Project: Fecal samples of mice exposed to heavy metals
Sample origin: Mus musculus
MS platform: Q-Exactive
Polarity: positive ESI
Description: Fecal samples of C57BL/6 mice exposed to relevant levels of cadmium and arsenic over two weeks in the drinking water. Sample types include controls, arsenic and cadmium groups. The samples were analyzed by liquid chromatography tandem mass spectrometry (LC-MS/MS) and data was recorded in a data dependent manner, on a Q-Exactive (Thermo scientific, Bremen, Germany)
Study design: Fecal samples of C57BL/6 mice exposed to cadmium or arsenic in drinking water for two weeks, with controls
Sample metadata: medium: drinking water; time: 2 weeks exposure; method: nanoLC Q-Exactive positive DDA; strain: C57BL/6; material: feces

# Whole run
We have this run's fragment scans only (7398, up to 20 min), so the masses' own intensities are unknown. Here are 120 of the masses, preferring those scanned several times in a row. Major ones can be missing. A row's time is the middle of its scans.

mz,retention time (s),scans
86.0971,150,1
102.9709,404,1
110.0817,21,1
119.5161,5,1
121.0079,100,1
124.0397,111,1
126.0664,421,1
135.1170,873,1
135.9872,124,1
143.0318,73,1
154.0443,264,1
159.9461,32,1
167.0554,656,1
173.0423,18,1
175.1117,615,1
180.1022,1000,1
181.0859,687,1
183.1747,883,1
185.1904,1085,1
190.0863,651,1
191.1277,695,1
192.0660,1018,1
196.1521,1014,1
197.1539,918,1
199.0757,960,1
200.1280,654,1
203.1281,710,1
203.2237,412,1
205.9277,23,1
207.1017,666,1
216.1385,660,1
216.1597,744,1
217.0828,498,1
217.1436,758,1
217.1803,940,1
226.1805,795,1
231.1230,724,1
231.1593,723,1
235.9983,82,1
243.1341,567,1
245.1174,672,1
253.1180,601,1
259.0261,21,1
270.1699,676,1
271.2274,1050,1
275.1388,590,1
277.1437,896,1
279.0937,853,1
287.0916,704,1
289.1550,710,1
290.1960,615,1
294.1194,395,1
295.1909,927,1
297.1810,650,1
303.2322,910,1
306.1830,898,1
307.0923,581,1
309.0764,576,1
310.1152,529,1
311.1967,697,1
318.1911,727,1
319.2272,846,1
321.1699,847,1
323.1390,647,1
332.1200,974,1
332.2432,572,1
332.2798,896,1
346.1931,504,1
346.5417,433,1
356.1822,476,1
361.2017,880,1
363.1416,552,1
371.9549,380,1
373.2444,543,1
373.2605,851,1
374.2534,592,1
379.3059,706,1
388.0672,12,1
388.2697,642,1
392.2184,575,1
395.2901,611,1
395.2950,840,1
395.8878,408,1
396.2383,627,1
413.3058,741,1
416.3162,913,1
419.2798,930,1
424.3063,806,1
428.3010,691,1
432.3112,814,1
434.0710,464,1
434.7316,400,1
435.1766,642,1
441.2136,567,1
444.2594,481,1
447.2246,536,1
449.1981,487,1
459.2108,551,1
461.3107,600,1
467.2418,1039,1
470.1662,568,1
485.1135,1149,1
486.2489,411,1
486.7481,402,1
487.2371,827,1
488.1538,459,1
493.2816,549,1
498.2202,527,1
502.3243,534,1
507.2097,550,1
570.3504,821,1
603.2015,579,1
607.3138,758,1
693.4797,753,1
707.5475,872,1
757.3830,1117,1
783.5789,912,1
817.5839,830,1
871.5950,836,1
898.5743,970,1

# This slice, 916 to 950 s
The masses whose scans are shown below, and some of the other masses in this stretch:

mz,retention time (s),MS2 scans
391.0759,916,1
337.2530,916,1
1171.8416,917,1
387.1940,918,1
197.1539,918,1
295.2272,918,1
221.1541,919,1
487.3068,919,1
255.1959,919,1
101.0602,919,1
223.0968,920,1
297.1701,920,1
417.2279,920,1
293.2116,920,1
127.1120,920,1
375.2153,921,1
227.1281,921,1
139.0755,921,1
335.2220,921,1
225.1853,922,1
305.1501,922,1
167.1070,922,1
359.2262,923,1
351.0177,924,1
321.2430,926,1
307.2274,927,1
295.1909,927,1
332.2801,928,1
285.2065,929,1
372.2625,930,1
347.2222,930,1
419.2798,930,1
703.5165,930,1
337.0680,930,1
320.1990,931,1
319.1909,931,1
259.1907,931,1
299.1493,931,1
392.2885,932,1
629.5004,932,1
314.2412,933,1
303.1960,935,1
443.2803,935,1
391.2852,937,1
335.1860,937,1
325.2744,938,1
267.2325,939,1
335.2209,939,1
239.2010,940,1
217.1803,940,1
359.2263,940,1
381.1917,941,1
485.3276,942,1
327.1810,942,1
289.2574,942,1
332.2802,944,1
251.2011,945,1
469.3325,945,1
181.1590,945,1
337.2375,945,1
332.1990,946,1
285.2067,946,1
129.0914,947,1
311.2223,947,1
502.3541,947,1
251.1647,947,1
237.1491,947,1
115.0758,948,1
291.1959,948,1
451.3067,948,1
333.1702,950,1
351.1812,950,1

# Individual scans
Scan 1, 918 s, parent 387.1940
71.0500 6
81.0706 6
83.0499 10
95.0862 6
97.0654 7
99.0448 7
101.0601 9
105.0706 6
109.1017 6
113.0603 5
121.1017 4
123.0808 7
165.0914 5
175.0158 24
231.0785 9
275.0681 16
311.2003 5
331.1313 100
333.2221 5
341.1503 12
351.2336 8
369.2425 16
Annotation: Ion formula probably C21H27N2O5+. A better scan would help confirm this. (p = 0.59).
Assigned peaks:
- 341.1503 = C19H21N2O4+ loss of C2H6O
- 331.1313 = C17H19N2O5+ loss of C4H8
- 275.0681 = C13H11N2O5+ loss of C8H16
- 231.0785 = C12H11N2O3+ loss of C9H16O2
- 165.0914 = C10H13O2+
- 123.0808 = C8H11O+
- 121.1017 = C9H13+
- 113.0603 = C6H9O2+
- 109.1017 = C8H13+
- 105.0706 = C8H9+
- 101.0601 = C5H9O2+
- 99.0448 = C5H7O2+
- 97.0654 = C6H9O+
- 95.0862 = C7H11+
- 83.0499 = C5H7O+
- 81.0706 = C6H9+
- 71.0500 = C4H7O+

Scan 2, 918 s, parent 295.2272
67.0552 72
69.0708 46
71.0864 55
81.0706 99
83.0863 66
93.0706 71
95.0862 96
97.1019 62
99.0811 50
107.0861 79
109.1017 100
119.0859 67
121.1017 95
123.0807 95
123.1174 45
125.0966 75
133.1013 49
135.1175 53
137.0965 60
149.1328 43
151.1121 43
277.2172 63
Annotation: Ion C18H31O3+, likely [M+H]+ of C18H30O3; structure open. (p = 0.79).
Assigned peaks:
- 277.2172 = C18H29O2+ loss of H2O
- 151.1121 = C10H15O+ loss of C8H16O2
- 149.1328 = C11H17+ loss of C7H14O3
- 137.0965 = C9H13O+ loss of C9H18O2
- 135.1175 = C10H15+ loss of C8H16O3
- 133.1013 = C10H13+ loss of C8H18O3
- 125.0966 = C8H13O+ loss of C10H18O2
- 123.1174 = C9H15+ loss of C9H16O3
- 123.0807 = C8H11O+ loss of C10H20O2
- 121.1017 = C9H13+ loss of C9H18O3
- 119.0859 = C9H11+ loss of C9H20O3
- 109.1017 = C8H13+ loss of C10H18O3
- 107.0861 = C8H11+ loss of C10H20O3
- 99.0811 = C6H11O+ loss of C12H20O2
- 97.1019 = C7H13+ loss of C11H18O3
- 95.0862 = C7H11+
- 93.0706 = C7H9+
- 83.0863 = C6H11+
- 81.0706 = C6H9+
- 71.0864 = C5H11+
- 69.0708 = C5H9+
- 67.0552 = C5H7+

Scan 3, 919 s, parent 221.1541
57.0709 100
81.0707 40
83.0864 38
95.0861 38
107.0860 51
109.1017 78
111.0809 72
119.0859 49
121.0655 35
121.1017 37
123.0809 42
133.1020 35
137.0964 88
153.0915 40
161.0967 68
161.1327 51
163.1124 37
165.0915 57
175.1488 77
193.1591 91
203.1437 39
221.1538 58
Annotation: Composition C14H21O2+; not identified further. (p = 1.00).
Assigned peaks:
- 221.1538 = C14H21O2+ precursor
- 203.1437 = C14H19O+ loss of H2O
- 193.1591 = C13H21O+ loss of CO
- 175.1488 = C13H19+ loss of CH2O2
- 165.0915 = C10H13O2+ loss of C4H8
- 163.1124 = C11H15O+ loss of C3H6O
- 161.1327 = C12H17+ loss of C2H4O2
- 161.0967 = C11H13O+ loss of C3H8O
- 153.0915 = C9H13O2+ loss of C5H8
- 137.0964 = C9H13O+ loss of C5H8O
- 133.1020 = C10H13+ loss of C4H8O2
- 123.0809 = C8H11O+ loss of C6H10O
- 121.1017 = C9H13+ loss of C5H8O2
- 121.0655 = C8H9O+ loss of C6H12O
- 119.0859 = C9H11+ loss of C5H10O2
- 111.0809 = C7H11O+ loss of C7H10O
- 109.1017 = C8H13+ loss of C6H8O2
- 107.0860 = C8H11+ loss of C6H10O2
- 95.0861 = C7H11+ loss of C7H10O2
- 83.0864 = C6H11+ loss of C8H10O2
- 81.0707 = C6H9+ loss of C8H12O2
- 57.0709 = C4H9+ loss of C10H12O2

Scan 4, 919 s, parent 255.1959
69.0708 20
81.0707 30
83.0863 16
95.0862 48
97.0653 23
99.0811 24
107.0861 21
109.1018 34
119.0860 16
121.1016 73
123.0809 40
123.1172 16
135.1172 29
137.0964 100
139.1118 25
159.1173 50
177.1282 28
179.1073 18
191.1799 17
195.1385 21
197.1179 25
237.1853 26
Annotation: Composition C15H27O3+; not identified further. (p = 1.00).
Assigned peaks:
- 237.1853 = C15H25O2+ loss of H2O
- 197.1179 = C11H17O3+ loss of C4H10
- 195.1385 = C12H19O2+ loss of C3H8O
- 191.1799 = C14H23+ loss of CH2O2 + H2O
- 177.1282 = C12H17O+
- 159.1173 = C12H15+
- 139.1118 = C9H15O+ loss of C6H12O2
- 137.0964 = C9H13O+ loss of C6H14O2
- 135.1172 = C10H15+ loss of C5H12O3
- 123.1172 = C9H15+ loss of C6H12O3
- 123.0809 = C8H11O+ loss of C7H16O2
- 121.1016 = C9H13+ loss of C6H14O3
- 119.0860 = C9H11+
- 109.1018 = C8H13+ loss of C7H14O3
- 107.0861 = C8H11+ loss of C7H16O3
- 99.0811 = C6H11O+ loss of C9H16O2
- 97.0653 = C6H9O+ loss of C9H18O2
- 95.0862 = C7H11+ loss of C8H16O3
- 83.0863 = C6H11+ loss of C9H16O3
- 81.0707 = C6H9+ loss of C9H18O3
- 69.0708 = C5H9+ loss of C10H18O3

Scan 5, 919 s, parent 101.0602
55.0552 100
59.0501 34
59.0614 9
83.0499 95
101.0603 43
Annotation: Composition C5H9O2+; not identified further. Possibly formed in the source. (p = 1.00).
Assigned peaks:
- 101.0603 = C5H9O2+ precursor
- 83.0499 = C5H7O+ loss of H2O
- 59.0501 = C3H7O+ loss of C2H2O
- 55.0552 = C4H7+ loss of CH2O2

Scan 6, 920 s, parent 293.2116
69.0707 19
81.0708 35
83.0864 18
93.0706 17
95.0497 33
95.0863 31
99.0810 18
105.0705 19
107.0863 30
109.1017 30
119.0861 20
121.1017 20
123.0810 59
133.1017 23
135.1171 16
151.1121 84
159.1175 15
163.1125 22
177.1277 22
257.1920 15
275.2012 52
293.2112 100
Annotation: Composition C18H29O3+; not identified further. (p = 1.00). Class: Fatty Acyls.
Assigned peaks:
- 293.2112 = C18H29O3+ precursor
- 275.2012 = C18H27O2+ loss of H2O
- 257.1920 = C18H25O+ loss of 2 H2O
- 177.1277 = C12H17O+ loss of C6H12O2
- 163.1125 = C11H15O+ loss of C7H14O2
- 159.1175 = C12H15+ loss of C6H14O3
- 151.1121 = C10H15O+ loss of C8H14O2
- 135.1171 = C10H15+ loss of C8H14O3
- 133.1017 = C10H13+ loss of C8H16O3
- 123.0810 = C8H11O+ loss of C10H18O2
- 121.1017 = C9H13+ loss of C9H16O3
- 119.0861 = C9H11+ loss of C9H18O3
- 109.1017 = C8H13+ loss of C10H16O3
- 107.0863 = C8H11+ loss of C10H18O3
- 105.0705 = C8H9+ loss of C10H20O3
- 99.0810 = C6H11O+ loss of C12H18O2
- 95.0863 = C7H11+ loss of C11H18O3
- 95.0497 = C6H7O+ loss of C12H22O2
- 93.0706 = C7H9+
- 83.0864 = C6H11+
- 81.0708 = C6H9+
- 69.0707 = C5H9+

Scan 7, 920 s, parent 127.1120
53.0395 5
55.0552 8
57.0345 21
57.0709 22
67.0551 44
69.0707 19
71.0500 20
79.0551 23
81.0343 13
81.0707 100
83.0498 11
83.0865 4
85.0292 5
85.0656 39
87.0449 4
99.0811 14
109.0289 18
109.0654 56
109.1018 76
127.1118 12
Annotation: Composition C8H15O+; not identified further. Possibly formed in the source. (p = 1.00).
Assigned peaks:
- 127.1118 = C8H15O+ precursor
- 109.1018 = C8H13+ loss of H2O
- 99.0811 = C6H11O+ loss of C2H4
- 85.0656 = C5H9O+ loss of C3H6
- 83.0865 = C6H11+ loss of C2H4O
- 83.0498 = C5H7O+ loss of C3H8
- 81.0707 = C6H9+ loss of C2H6O
- 79.0551 = C6H7+
- 71.0500 = C4H7O+ loss of C4H8
- 69.0707 = C5H9+ loss of C3H6O
- 67.0551 = C5H7+ loss of C3H8O
- 57.0709 = C4H9+ loss of C4H6O
- 57.0345 = C3H5O+ loss of C5H10
- 55.0552 = C4H7+ loss of C4H8O
- 53.0395 = C4H5+ loss of C4H10O

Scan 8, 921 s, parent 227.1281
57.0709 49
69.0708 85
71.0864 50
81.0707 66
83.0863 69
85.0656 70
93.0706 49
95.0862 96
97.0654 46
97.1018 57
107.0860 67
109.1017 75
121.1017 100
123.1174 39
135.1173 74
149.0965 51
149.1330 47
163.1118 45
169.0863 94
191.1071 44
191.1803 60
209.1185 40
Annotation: Ion C12H19O4+, likely [M+H]+ of C12H18O4; structure open. (p = 0.91).
Assigned peaks:
- 209.1185 = C12H17O3+ loss of H2O
- 191.1071 = C12H15O2+ loss of 2 H2O
- 169.0863 = C9H13O3+ loss of C3H6O
- 163.1118 = C11H15O+ loss of CH2O2 + H2O
- 149.1330 = C11H17+ loss of CH2O4
- 149.0965 = C10H13O+ loss of C2H6O3
- 135.1173 = C10H15+ loss of C2H4O4
- 123.1174 = C9H15+ loss of C3H4O4
- 121.1017 = C9H13+ loss of C3H6O4
- 109.1017 = C8H13+ loss of C4H6O4
- 107.0860 = C8H11+ loss of C4H8O4
- 97.1018 = C7H13+ loss of C5H6O4
- 97.0654 = C6H9O+ loss of C6H10O3
- 95.0862 = C7H11+ loss of C5H8O4
- 93.0706 = C7H9+ loss of C5H10O4
- 85.0656 = C5H9O+ loss of C7H10O3
- 83.0863 = C6H11+ loss of C6H8O4
- 81.0707 = C6H9+ loss of C6H10O4
- 71.0864 = C5H11+ loss of C7H8O4
- 69.0708 = C5H9+ loss of C7H10O4
- 57.0709 = C4H9+ loss of C8H10O4

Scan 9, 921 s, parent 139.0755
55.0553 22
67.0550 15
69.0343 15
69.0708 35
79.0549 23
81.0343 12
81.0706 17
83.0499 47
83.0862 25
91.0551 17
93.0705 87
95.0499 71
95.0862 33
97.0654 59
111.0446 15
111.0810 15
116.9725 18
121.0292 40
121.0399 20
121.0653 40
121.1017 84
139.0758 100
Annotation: Ion C8H11O2+, likely [M+H]+ of C8H10O2; structure open. (p = 0.96).
Assigned peaks:
- 139.0758 = C8H11O2+ precursor
- 121.0653 = C8H9O+ loss of H2O
- 111.0810 = C7H11O+ loss of CO
- 111.0446 = C6H7O2+ loss of C2H4
- 97.0654 = C6H9O+ loss of C2H2O
- 95.0862 = C7H11+ loss of CO2
- 95.0499 = C6H7O+ loss of C2H4O
- 93.0705 = C7H9+ loss of CH2O2
- 91.0551 = C7H7+ loss of CH4O2
- 83.0862 = C6H11+ loss of C2O2
- 83.0499 = C5H7O+ loss of C3H4O
- 81.0706 = C6H9+ loss of C2H2O2
- 81.0343 = C5H5O+ loss of C3H6O
- 79.0549 = C6H7+ loss of C2H4O2
- 69.0708 = C5H9+ loss of C3H2O2
- 69.0343 = C4H5O+ loss of C4H6O
- 67.0550 = C5H7+ loss of C3H4O2
- 55.0553 = C4H7+ loss of C4H4O2

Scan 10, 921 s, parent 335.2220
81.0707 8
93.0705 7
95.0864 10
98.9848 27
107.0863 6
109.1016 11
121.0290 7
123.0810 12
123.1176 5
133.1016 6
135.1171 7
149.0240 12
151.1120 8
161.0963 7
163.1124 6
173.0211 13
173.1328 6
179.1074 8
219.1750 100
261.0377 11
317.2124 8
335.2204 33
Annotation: Composition C20H31O4+; not identified further. (p = 0.99).
Assigned peaks:
- 335.2204 = C20H31O4+ precursor
- 317.2124 = C20H29O3+ loss of H2O
- 219.1750 = C15H23O+ loss of C5H8O3
- 179.1074 = C11H15O2+ loss of C9H16O2
- 173.1328 = C13H17+ loss of C7H14O4
- 163.1124 = C11H15O+ loss of C9H16O3
- 161.0963 = C11H13O+ loss of C9H18O3
- 151.1120 = C10H15O+ loss of C10H16O3
- 149.0240 = C8H5O3+ loss of C12H26O
- 135.1171 = C10H15+
- 133.1016 = C10H13+
- 123.1176 = C9H15+
- 123.0810 = C8H11O+
- 121.0290 = C7H5O2+
- 109.1016 = C8H13+
- 107.0863 = C8H11+
- 95.0864 = C7H11+
- 93.0705 = C7H9+
- 81.0707 = C6H9+

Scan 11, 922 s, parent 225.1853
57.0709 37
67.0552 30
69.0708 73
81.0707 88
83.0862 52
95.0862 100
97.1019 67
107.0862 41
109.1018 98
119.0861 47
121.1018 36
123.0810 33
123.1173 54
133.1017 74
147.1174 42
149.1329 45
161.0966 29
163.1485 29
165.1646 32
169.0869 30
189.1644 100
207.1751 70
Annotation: Composition C14H25O2+; not identified further. (p = 1.00).
Assigned peaks:
- 207.1751 = C14H23O+ loss of H2O
- 189.1644 = C14H21+ loss of 2 H2O
- 165.1646 = C12H21+ loss of C2H4O2
- 163.1485 = C12H19+ loss of C2H6O2
- 149.1329 = C11H17+ loss of C3H8O2
- 147.1174 = C11H15+
- 123.1173 = C9H15+ loss of C5H10O2
- 123.0810 = C8H11O+ loss of C6H14O
- 121.1018 = C9H13+ loss of C5H12O2
- 119.0861 = C9H11+
- 109.1018 = C8H13+ loss of C6H12O2
- 107.0862 = C8H11+ loss of C6H14O2
- 97.1019 = C7H13+ loss of C7H12O2
- 95.0862 = C7H11+ loss of C7H14O2
- 83.0862 = C6H11+ loss of C8H14O2
- 81.0707 = C6H9+ loss of C8H16O2
- 69.0708 = C5H9+ loss of C9H16O2
- 67.0552 = C5H7+ loss of C9H18O2
- 57.0709 = C4H9+ loss of C10H16O2

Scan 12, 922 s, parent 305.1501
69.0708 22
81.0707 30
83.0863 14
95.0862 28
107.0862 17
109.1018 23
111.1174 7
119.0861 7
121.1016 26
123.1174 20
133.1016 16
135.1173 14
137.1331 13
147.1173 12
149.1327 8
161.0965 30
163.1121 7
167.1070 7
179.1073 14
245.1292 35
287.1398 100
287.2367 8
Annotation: Ion formula probably C16H21N2O4+. (p = 0.82).
Assigned peaks:
- 287.1398 = C16H19N2O3+ loss of H2O
- 245.1292 = C14H17N2O2+ loss of C2H4O2
- 179.1073 = C11H15O2+ loss of C5H6N2O2
- 167.1070 = C10H15O2+ loss of C6H6N2O2
- 163.1121 = C11H15O+ loss of C5H6N2O3
- 161.0965 = C11H13O+ loss of C5H8N2O3
- 149.1327 = C11H17+ loss of C5H4N2O4
- 147.1173 = C11H15+ loss of C5H6N2O4
- 137.1331 = C10H17+ loss of C6H4N2O4
- 135.1173 = C10H15+ loss of C6H6N2O4
- 133.1016 = C10H13+ loss of C6H8N2O4
- 123.1174 = C9H15+ loss of C7H6N2O4
- 121.1016 = C9H13+ loss of C7H8N2O4
- 119.0861 = C9H11+ loss of C7H10N2O4
- 111.1174 = C8H15+ loss of C8H6N2O4
- 109.1018 = C8H13+ loss of C8H8N2O4
- 107.0862 = C8H11+ loss of C8H10N2O4
- 95.0862 = C7H11+
- 83.0863 = C6H11+
- 81.0707 = C6H9+
- 69.0708 = C5H9+

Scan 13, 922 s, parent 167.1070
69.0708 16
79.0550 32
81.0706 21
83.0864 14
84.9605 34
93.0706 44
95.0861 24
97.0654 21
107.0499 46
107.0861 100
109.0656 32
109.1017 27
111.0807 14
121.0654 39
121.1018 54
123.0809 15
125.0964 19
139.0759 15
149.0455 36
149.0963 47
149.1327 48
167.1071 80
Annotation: Composition C10H15O2+; not identified further. (p = 1.00).
Assigned peaks:
- 167.1071 = C10H15O2+ precursor
- 149.0963 = C10H13O+ loss of H2O
- 139.0759 = C8H11O2+ loss of C2H4
- 125.0964 = C8H13O+ loss of C2H2O
- 123.0809 = C8H11O+ loss of C2H4O
- 121.1018 = C9H13+ loss of CH2O2
- 121.0654 = C8H9O+ loss of C2H6O
- 111.0807 = C7H11O+ loss of C3H4O
- 109.1017 = C8H13+ loss of C2H2O2
- 109.0656 = C7H9O+ loss of C3H6O
- 107.0861 = C8H11+ loss of C2H4O2
- 107.0499 = C7H7O+ loss of C3H8O
- 97.0654 = C6H9O+ loss of C4H6O
- 95.0861 = C7H11+ loss of C3H4O2
- 93.0706 = C7H9+ loss of C3H6O2
- 83.0864 = C6H11+ loss of C4H4O2
- 81.0706 = C6H9+ loss of C4H6O2
- 79.0550 = C6H7+ loss of C4H8O2
- 69.0708 = C5H9+ loss of C5H6O2

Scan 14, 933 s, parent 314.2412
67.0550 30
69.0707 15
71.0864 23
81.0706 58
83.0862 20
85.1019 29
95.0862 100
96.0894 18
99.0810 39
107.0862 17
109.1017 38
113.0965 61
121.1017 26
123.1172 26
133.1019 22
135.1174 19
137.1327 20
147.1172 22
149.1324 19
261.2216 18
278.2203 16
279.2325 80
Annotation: Ion formula probably C18H33O4+. What was isolated is the M+1 isotope of that ion. (p = 0.73)

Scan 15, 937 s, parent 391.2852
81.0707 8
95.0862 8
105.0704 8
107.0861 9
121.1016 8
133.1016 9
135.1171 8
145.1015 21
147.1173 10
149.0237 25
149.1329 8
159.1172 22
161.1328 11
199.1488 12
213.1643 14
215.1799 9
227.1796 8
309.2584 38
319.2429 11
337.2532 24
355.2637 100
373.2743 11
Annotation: Likely 12-Ketolithocholic acid, CC(CCC(=O)O)C1CCC2C3CCC4CC(O)CCC4(C)C3CC(=O)C12C or a close isomer (C24H38O4, [M+H]+). (p = 0.74).
Candidates for C24H38O4 [M+H]+, with the chance of each:
- 12-Ketolithocholic acid, CC(CCC(=O)O)C1CCC2C3CCC4CC(O)CCC4(C)C3CC(=O)C12C 0.28
- 3beta-Hydroxy-11-oxo-5beta-cholan-24-oic Acid, CC(CCC(=O)O)C1CCC2C3CCC4CC(O)CCC4(C)C3C(=O)CC12C 0.12
- 3alpha,7beta-Dihydroxy-5beta-chol-22-en-24-oic Acid, CC(C=CC(=O)O)C1CCC2C3C(O)CC4CC(O)CCC4(C)C3CCC12C 0.06
- 7beta-Hydroxy-12-oxo-5beta-cholan-24-oic Acid, CC(CCC(=O)O)C1CCC2C3C(O)CC4CCCCC4(C)C3CC(=O)C12C 0.05
- none of these 0.49
Assigned peaks:
- 373.2743 = C24H37O3+ loss of H2O
- 355.2637 = C24H35O2+ loss of 2 H2O
- 337.2532 = C24H33O+ loss of 3 H2O
- 319.2429 = C24H31+
- 309.2584 = C23H33+
- 227.1796 = C17H23+ loss of C7H16O4
- 215.1799 = C16H23+ loss of C8H16O4
- 213.1643 = C16H21+ loss of C8H18O4
- 199.1488 = C15H19+ loss of C9H20O4
- 161.1328 = C12H17+
- 159.1172 = C12H15+
- 149.1329 = C11H17+
- 149.0237 = C8H5O3+
- 147.1173 = C11H15+
- 145.1015 = C11H13+
- 135.1171 = C10H15+
- 133.1016 = C10H13+
- 121.1016 = C9H13+
- 107.0861 = C8H11+
- 105.0704 = C8H9+
- 95.0862 = C7H11+
- 81.0707 = C6H9+

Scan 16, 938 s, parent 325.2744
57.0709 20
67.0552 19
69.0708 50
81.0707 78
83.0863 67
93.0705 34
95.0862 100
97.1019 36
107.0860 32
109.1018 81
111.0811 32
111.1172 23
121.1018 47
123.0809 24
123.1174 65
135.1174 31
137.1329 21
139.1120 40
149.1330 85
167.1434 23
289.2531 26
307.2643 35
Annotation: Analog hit: FA 16:1 | [M+H]+ | delta +70.0419 | +C4H6O. 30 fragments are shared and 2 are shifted. That gives C20H36O3 ([M+H]+). The scaffold is a hypothesis.
Assigned peaks:
- 307.2643 = C20H35O2+ loss of H2O
- 289.2531 = C20H33O+ loss of 2 H2O
- 167.1434 = C11H19O+ loss of C9H18O2
- 149.1330 = C11H17+ loss of C9H20O3
- 139.1120 = C9H15O+ loss of C11H22O2
- 137.1329 = C10H17+ loss of C10H20O3
- 135.1174 = C10H15+ loss of C10H22O3
- 123.1174 = C9H15+
- 121.1018 = C9H13+
- 111.1172 = C8H15+
- 111.0811 = C7H11O+
- 109.1018 = C8H13+
- 107.0860 = C8H11+
- 97.1019 = C7H13+
- 95.0862 = C7H11+
- 93.0705 = C7H9+
- 83.0863 = C6H11+
- 81.0707 = C6H9+
- 69.0708 = C5H9+
- 67.0552 = C5H7+
- 57.0709 = C4H9+

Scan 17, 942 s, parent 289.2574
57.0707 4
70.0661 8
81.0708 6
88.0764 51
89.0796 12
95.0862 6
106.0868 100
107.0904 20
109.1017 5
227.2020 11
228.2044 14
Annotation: Likely Lauryl diethanolamide, CCCCCCCCCCCC(=O)N(CCO)CCO or a close isomer (C16H33NO3, [M+H]+). What was isolated is the M+1 isotope of that ion. (p = 0.76)

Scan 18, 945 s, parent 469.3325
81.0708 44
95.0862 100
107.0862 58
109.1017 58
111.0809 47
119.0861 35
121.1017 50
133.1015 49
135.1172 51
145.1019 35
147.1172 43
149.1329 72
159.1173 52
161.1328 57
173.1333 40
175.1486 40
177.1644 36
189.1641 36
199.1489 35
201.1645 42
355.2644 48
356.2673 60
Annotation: Composition C30H45O4+; not identified further. (p = 1.00).
Assigned peaks:
- 355.2644 = C24H35O2+ loss of C6H10O2
- 201.1645 = C15H21+
- 199.1489 = C15H19+
- 189.1641 = C14H21+
- 177.1644 = C13H21+
- 175.1486 = C13H19+
- 173.1333 = C13H17+
- 161.1328 = C12H17+
- 159.1173 = C12H15+
- 149.1329 = C11H17+
- 147.1172 = C11H15+
- 145.1019 = C11H13+
- 135.1172 = C10H15+
- 133.1015 = C10H13+
- 121.1017 = C9H13+
- 119.0861 = C9H11+
- 111.0809 = C7H11O+
- 109.1017 = C8H13+
- 107.0862 = C8H11+
- 95.0862 = C7H11+
- 81.0708 = C6H9+

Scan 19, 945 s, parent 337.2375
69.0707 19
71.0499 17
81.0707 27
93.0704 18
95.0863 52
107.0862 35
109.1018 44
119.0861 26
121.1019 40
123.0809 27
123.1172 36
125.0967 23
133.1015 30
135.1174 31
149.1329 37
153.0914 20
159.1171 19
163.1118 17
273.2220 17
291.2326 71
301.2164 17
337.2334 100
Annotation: Tentative: Dihydroagathic acid (C20H32O4, [M+H]+), C=C1CCC2C(C)(C(=O)O)CCCC2(C)C1CCC(C)CC(=O)O, or a close isomer.
Assigned peaks:
- 301.2164 = C20H29O2+ loss of 2 H2O
- 291.2326 = C19H31O2+ loss of CH2O2
- 273.2220 = C19H29O+ loss of CH2O2 + H2O
- 159.1171 = C12H15+ loss of C8H18O4
- 149.1329 = C11H17+ loss of C9H16O4
- 135.1174 = C10H15+
- 133.1015 = C10H13+
- 123.1172 = C9H15+
- 121.1019 = C9H13+
- 119.0861 = C9H11+
- 109.1018 = C8H13+
- 107.0862 = C8H11+
- 95.0863 = C7H11+
- 93.0704 = C7H9+
- 81.0707 = C6H9+

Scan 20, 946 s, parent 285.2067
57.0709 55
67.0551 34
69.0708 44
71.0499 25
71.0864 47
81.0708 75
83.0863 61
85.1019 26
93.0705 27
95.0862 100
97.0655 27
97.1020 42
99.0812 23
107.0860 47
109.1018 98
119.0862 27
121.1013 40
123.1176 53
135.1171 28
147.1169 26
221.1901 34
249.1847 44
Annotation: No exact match. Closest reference: FA 14:1 ([M+H]+ 227.2006), shifted by +58.0055 (+C2H2O2). (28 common, 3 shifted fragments) Formula C16H28O4, [M+H]+. The scaffold is a hypothesis.
Assigned peaks:
- 135.1171 = C10H15+ loss of C6H14O4
- 123.1176 = C9H15+ loss of C7H14O4
- 121.1013 = C9H13+ loss of C7H16O4
- 109.1018 = C8H13+ loss of C8H16O4
- 107.0860 = C8H11+ loss of C8H18O4
- 99.0812 = C6H11O+ loss of C10H18O3
- 97.1020 = C7H13+ loss of C9H16O4
- 97.0655 = C6H9O+ loss of C10H20O3
- 95.0862 = C7H11+ loss of C9H18O4
- 93.0705 = C7H9+ loss of C9H20O4
- 85.1019 = C6H13+
- 83.0863 = C6H11+
- 81.0708 = C6H9+
- 71.0864 = C5H11+
- 71.0499 = C4H7O+
- 69.0708 = C5H9+
- 67.0551 = C5H7+
- 57.0709 = C4H9+

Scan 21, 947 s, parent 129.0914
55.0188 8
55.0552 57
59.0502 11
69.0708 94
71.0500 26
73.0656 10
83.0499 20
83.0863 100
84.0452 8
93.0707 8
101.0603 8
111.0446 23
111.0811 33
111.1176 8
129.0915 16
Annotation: Ion C7H13O2+, likely [M+H]+ of C7H12O2; structure open. (p = 0.91).
Assigned peaks:
- 129.0915 = C7H13O2+ precursor
- 111.0811 = C7H11O+ loss of H2O
- 101.0603 = C5H9O2+ loss of C2H4
- 93.0707 = C7H9+ loss of 2 H2O
- 83.0863 = C6H11+ loss of CH2O2
- 83.0499 = C5H7O+ loss of C2H6O
- 73.0656 = C4H9O+ loss of C3H4O
- 71.0500 = C4H7O+ loss of C3H6O
- 69.0708 = C5H9+ loss of C2H4O2
- 59.0502 = C3H7O+ loss of C4H6O
- 55.0552 = C4H7+ loss of C3H6O2
- 55.0188 = C3H3O+ loss of C4H10O

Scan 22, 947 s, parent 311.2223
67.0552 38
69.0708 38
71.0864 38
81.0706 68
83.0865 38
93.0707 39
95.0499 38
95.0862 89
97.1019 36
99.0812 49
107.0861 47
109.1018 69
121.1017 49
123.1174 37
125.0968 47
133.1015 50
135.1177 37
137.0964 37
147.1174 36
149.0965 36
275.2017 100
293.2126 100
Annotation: Composition C18H31O4+; not identified further. (p = 1.00).
Assigned peaks:
- 293.2126 = C18H29O3+ loss of H2O
- 275.2017 = C18H27O2+ loss of 2 H2O
- 149.0965 = C10H13O+ loss of C8H18O3
- 147.1174 = C11H15+ loss of C7H16O4
- 137.0964 = C9H13O+ loss of C9H18O3
- 135.1177 = C10H15+ loss of C8H16O4
- 133.1015 = C10H13+ loss of C8H18O4
- 125.0968 = C8H13O+ loss of C10H18O3
- 123.1174 = C9H15+ loss of C9H16O4
- 121.1017 = C9H13+ loss of C9H18O4
- 109.1018 = C8H13+
- 107.0861 = C8H11+
- 99.0812 = C6H11O+
- 97.1019 = C7H13+
- 95.0862 = C7H11+
- 95.0499 = C6H7O+
- 93.0707 = C7H9+
- 83.0865 = C6H11+
- 81.0706 = C6H9+
- 71.0864 = C5H11+
- 69.0708 = C5H9+
- 67.0552 = C5H7+

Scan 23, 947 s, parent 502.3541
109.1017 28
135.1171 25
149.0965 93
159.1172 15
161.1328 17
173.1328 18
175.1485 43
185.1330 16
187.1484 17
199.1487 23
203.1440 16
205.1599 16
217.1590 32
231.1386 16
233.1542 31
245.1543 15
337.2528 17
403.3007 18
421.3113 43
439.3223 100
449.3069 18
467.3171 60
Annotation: Composition C30H48NO5+; not identified further. (p = 0.96).
Assigned peaks:
- 467.3171 = C30H43O4+ loss of H2O + NH3
- 449.3069 = C30H41O3+ loss of 2 H2O + NH3
- 439.3223 = C29H43O3+ loss of CH5NO2
- 421.3113 = C29H41O2+
- 403.3007 = C29H39O+
- 337.2528 = C24H33O+ loss of C6H15NO4
- 245.1543 = C16H21O2+
- 233.1542 = C15H21O2+
- 231.1386 = C15H19O2+
- 217.1590 = C15H21O+
- 205.1599 = C14H21O+
- 203.1440 = C14H19O+
- 199.1487 = C15H19+
- 187.1484 = C14H19+
- 185.1330 = C14H17+
- 175.1485 = C13H19+
- 173.1328 = C13H17+
- 161.1328 = C12H17+
- 159.1172 = C12H15+
- 149.0965 = C10H13O+
- 135.1171 = C10H15+
- 109.1017 = C8H13+

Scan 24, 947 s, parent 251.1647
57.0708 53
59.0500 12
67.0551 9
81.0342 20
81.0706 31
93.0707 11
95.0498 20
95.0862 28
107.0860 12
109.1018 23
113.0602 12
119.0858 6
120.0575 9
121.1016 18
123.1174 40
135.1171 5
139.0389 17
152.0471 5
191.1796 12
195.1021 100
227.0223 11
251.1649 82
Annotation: Ion C15H23O3+, likely [M+H]+ of C15H22O3; structure open. (p = 0.97).
Candidates for C15H22O3 [M+H]+, with the chance of each:
- 3,5-Di-Tert-Butyl-4-Hydroxybenzoic Acid, CC(C)(C)c1cc(C(=O)O)cc(C(C)(C)C)c1O 0.15
- none of these 0.85
Assigned peaks:
- 251.1649 = C15H23O3+ precursor
- 195.1021 = C11H15O3+ loss of C4H8
- 139.0389 = C7H7O3+ loss of C8H16
- 135.1171 = C10H15+ loss of C5H8O3
- 123.1174 = C9H15+ loss of C6H8O3
- 121.1016 = C9H13+ loss of C6H10O3
- 119.0858 = C9H11+ loss of C6H12O3
- 113.0602 = C6H9O2+ loss of C9H14O
- 109.1018 = C8H13+ loss of C7H10O3
- 107.0860 = C8H11+ loss of C7H12O3
- 95.0862 = C7H11+ loss of C8H12O3
- 95.0498 = C6H7O+ loss of C9H16O2
- 93.0707 = C7H9+ loss of C8H14O3
- 81.0706 = C6H9+ loss of C9H14O3
- 81.0342 = C5H5O+ loss of C10H18O2
- 67.0551 = C5H7+ loss of C10H16O3
- 59.0500 = C3H7O+ loss of C12H16O2
- 57.0708 = C4H9+ loss of C11H14O3

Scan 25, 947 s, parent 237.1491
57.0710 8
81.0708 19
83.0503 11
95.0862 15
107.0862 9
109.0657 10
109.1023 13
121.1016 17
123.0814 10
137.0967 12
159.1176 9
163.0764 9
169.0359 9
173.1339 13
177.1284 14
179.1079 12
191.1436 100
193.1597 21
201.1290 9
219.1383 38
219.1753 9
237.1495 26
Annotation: Ion C14H21O3+, likely [M+H]+ of C14H20O3; structure open. (p = 0.96).
Assigned peaks:
- 237.1495 = C14H21O3+ precursor
- 219.1383 = C14H19O2+ loss of H2O
- 201.1290 = C14H17O+ loss of 2 H2O
- 193.1597 = C13H21O+ loss of CO2
- 191.1436 = C13H19O+ loss of CH2O2
- 179.1079 = C11H15O2+ loss of C3H6O
- 177.1284 = C12H17O+ loss of C2H4O2
- 173.1339 = C13H17+ loss of CH2O2 + H2O
- 163.0764 = C10H11O2+ loss of C4H10O
- 159.1176 = C12H15+ loss of C2H6O3
- 137.0967 = C9H13O+ loss of C5H8O2
- 123.0814 = C8H11O+ loss of C6H10O2
- 121.1016 = C9H13+ loss of C5H8O3
- 109.1023 = C8H13+ loss of C6H8O3
- 109.0657 = C7H9O+ loss of C7H12O2
- 107.0862 = C8H11+ loss of C6H10O3
- 95.0862 = C7H11+ loss of C7H10O3
- 83.0503 = C5H7O+ loss of C9H14O2
- 81.0708 = C6H9+ loss of C8H12O3
- 57.0710 = C4H9+ loss of C10H12O3

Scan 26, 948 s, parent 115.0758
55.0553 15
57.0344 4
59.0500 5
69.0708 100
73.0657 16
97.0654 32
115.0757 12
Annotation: Ion C6H11O2+, likely [M+H]+ of C6H10O2; structure open. (p = 0.99).
Assigned peaks:
- 115.0757 = C6H11O2+ precursor
- 97.0654 = C6H9O+ loss of H2O
- 73.0657 = C4H9O+ loss of C2H2O
- 69.0708 = C5H9+ loss of CH2O2
- 59.0500 = C3H7O+ loss of C3H4O
- 57.0344 = C3H5O+ loss of C3H6O
- 55.0553 = C4H7+ loss of C2H4O2

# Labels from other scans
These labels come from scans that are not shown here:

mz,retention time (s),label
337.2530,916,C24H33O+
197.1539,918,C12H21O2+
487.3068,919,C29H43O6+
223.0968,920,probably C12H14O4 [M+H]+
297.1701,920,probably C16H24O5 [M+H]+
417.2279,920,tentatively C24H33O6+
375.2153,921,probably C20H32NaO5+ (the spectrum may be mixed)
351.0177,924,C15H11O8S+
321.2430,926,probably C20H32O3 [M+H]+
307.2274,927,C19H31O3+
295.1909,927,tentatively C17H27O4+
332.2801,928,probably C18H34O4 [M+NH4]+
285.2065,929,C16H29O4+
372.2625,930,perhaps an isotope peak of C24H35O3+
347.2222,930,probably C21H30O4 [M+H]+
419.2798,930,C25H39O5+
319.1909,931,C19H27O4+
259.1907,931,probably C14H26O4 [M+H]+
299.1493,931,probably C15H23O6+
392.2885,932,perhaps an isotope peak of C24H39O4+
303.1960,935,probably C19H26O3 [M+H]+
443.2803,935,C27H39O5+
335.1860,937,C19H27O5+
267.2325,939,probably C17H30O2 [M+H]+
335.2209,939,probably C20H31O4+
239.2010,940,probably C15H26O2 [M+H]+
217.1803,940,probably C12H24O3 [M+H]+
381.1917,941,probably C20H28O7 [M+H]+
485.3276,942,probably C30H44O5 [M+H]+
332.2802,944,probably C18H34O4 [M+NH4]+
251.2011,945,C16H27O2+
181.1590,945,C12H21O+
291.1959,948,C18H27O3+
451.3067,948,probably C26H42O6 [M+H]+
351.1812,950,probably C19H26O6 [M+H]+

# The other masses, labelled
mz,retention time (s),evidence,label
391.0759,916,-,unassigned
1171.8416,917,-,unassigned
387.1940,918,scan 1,tentatively C21H27N2O5+
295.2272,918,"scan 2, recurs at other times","probably C18H30O3 [M+H]+ (perhaps background, or a peak's tail)"
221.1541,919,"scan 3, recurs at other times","C14H21O2+ (perhaps background, or a peak's tail)"
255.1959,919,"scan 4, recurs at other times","C15H27O3+ (perhaps background, or a peak's tail)"
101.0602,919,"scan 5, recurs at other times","C5H9O2+ (perhaps background, or a peak's tail)"
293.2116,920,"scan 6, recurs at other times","C18H29O3+ (perhaps background, or a peak's tail)"
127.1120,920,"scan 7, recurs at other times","C8H15O+ (perhaps background, or a peak's tail)"
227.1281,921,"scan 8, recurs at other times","probably C12H18O4 [M+H]+ (perhaps background, or a peak's tail)"
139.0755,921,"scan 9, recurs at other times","probably C8H10O2 [M+H]+ (perhaps background, or a peak's tail)"
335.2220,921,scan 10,C20H31O4+
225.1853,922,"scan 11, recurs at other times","C14H25O2+ (perhaps background, or a peak's tail)"
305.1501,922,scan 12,tentatively C16H21N2O4+
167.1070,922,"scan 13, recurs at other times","C10H15O2+ (perhaps background, or a peak's tail)"
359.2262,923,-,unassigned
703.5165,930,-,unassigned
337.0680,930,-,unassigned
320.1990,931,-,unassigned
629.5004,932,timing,probably [2M+H]+ of the molecule that gives 332.2801 (C18H34O4)
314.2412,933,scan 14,perhaps an isotope peak of C18H33O4+
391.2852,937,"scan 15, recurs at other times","likely 12-Ketolithocholic acid or an isomer, C24H38O4 [M+H]+ (perhaps background, or a peak's tail)"
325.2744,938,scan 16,probably C20H36O3 [M+H]+
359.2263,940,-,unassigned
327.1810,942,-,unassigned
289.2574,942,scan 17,perhaps an isotope peak of C16H34NO3+
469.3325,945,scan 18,C30H45O4+
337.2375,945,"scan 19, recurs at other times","tentatively Dihydroagathic acid or an isomer, C20H32O4 [M+H]+ (perhaps background, or a peak's tail)"
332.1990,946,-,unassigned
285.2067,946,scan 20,probably C16H28O4 [M+H]+
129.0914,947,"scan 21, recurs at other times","probably C7H12O2 [M+H]+ (perhaps background, or a peak's tail)"
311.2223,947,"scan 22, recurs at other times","C18H31O4+ (perhaps background, or a peak's tail)"
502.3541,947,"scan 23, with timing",probably [M+NH4]+ of the molecule that gives 485.3276 (C30H44O5)
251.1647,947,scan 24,probably C15H22O3 [M+H]+
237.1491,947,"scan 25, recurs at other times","probably C14H20O3 [M+H]+ (perhaps background, or a peak's tail)"
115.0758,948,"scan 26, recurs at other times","probably C6H10O2 [M+H]+ (perhaps background, or a peak's tail)"
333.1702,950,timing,probably [M+H-H2O]+ of the molecule that gives 351.1812 (C19H26O6)

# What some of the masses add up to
- At 928 s, 2 masses probably come from one molecule, C18H34O4: 332.2801 [M+NH4]+ and 629.5004 [2M+H]+.
- At 942 s, 2 masses probably come from one molecule, C30H44O5: 485.3276 [M+H]+ and 502.3541 [M+NH4]+.
- At 950 s, 2 masses probably come from one molecule, C19H26O6: 351.1812 [M+H]+ and 333.1702 [M+H-H2O]+.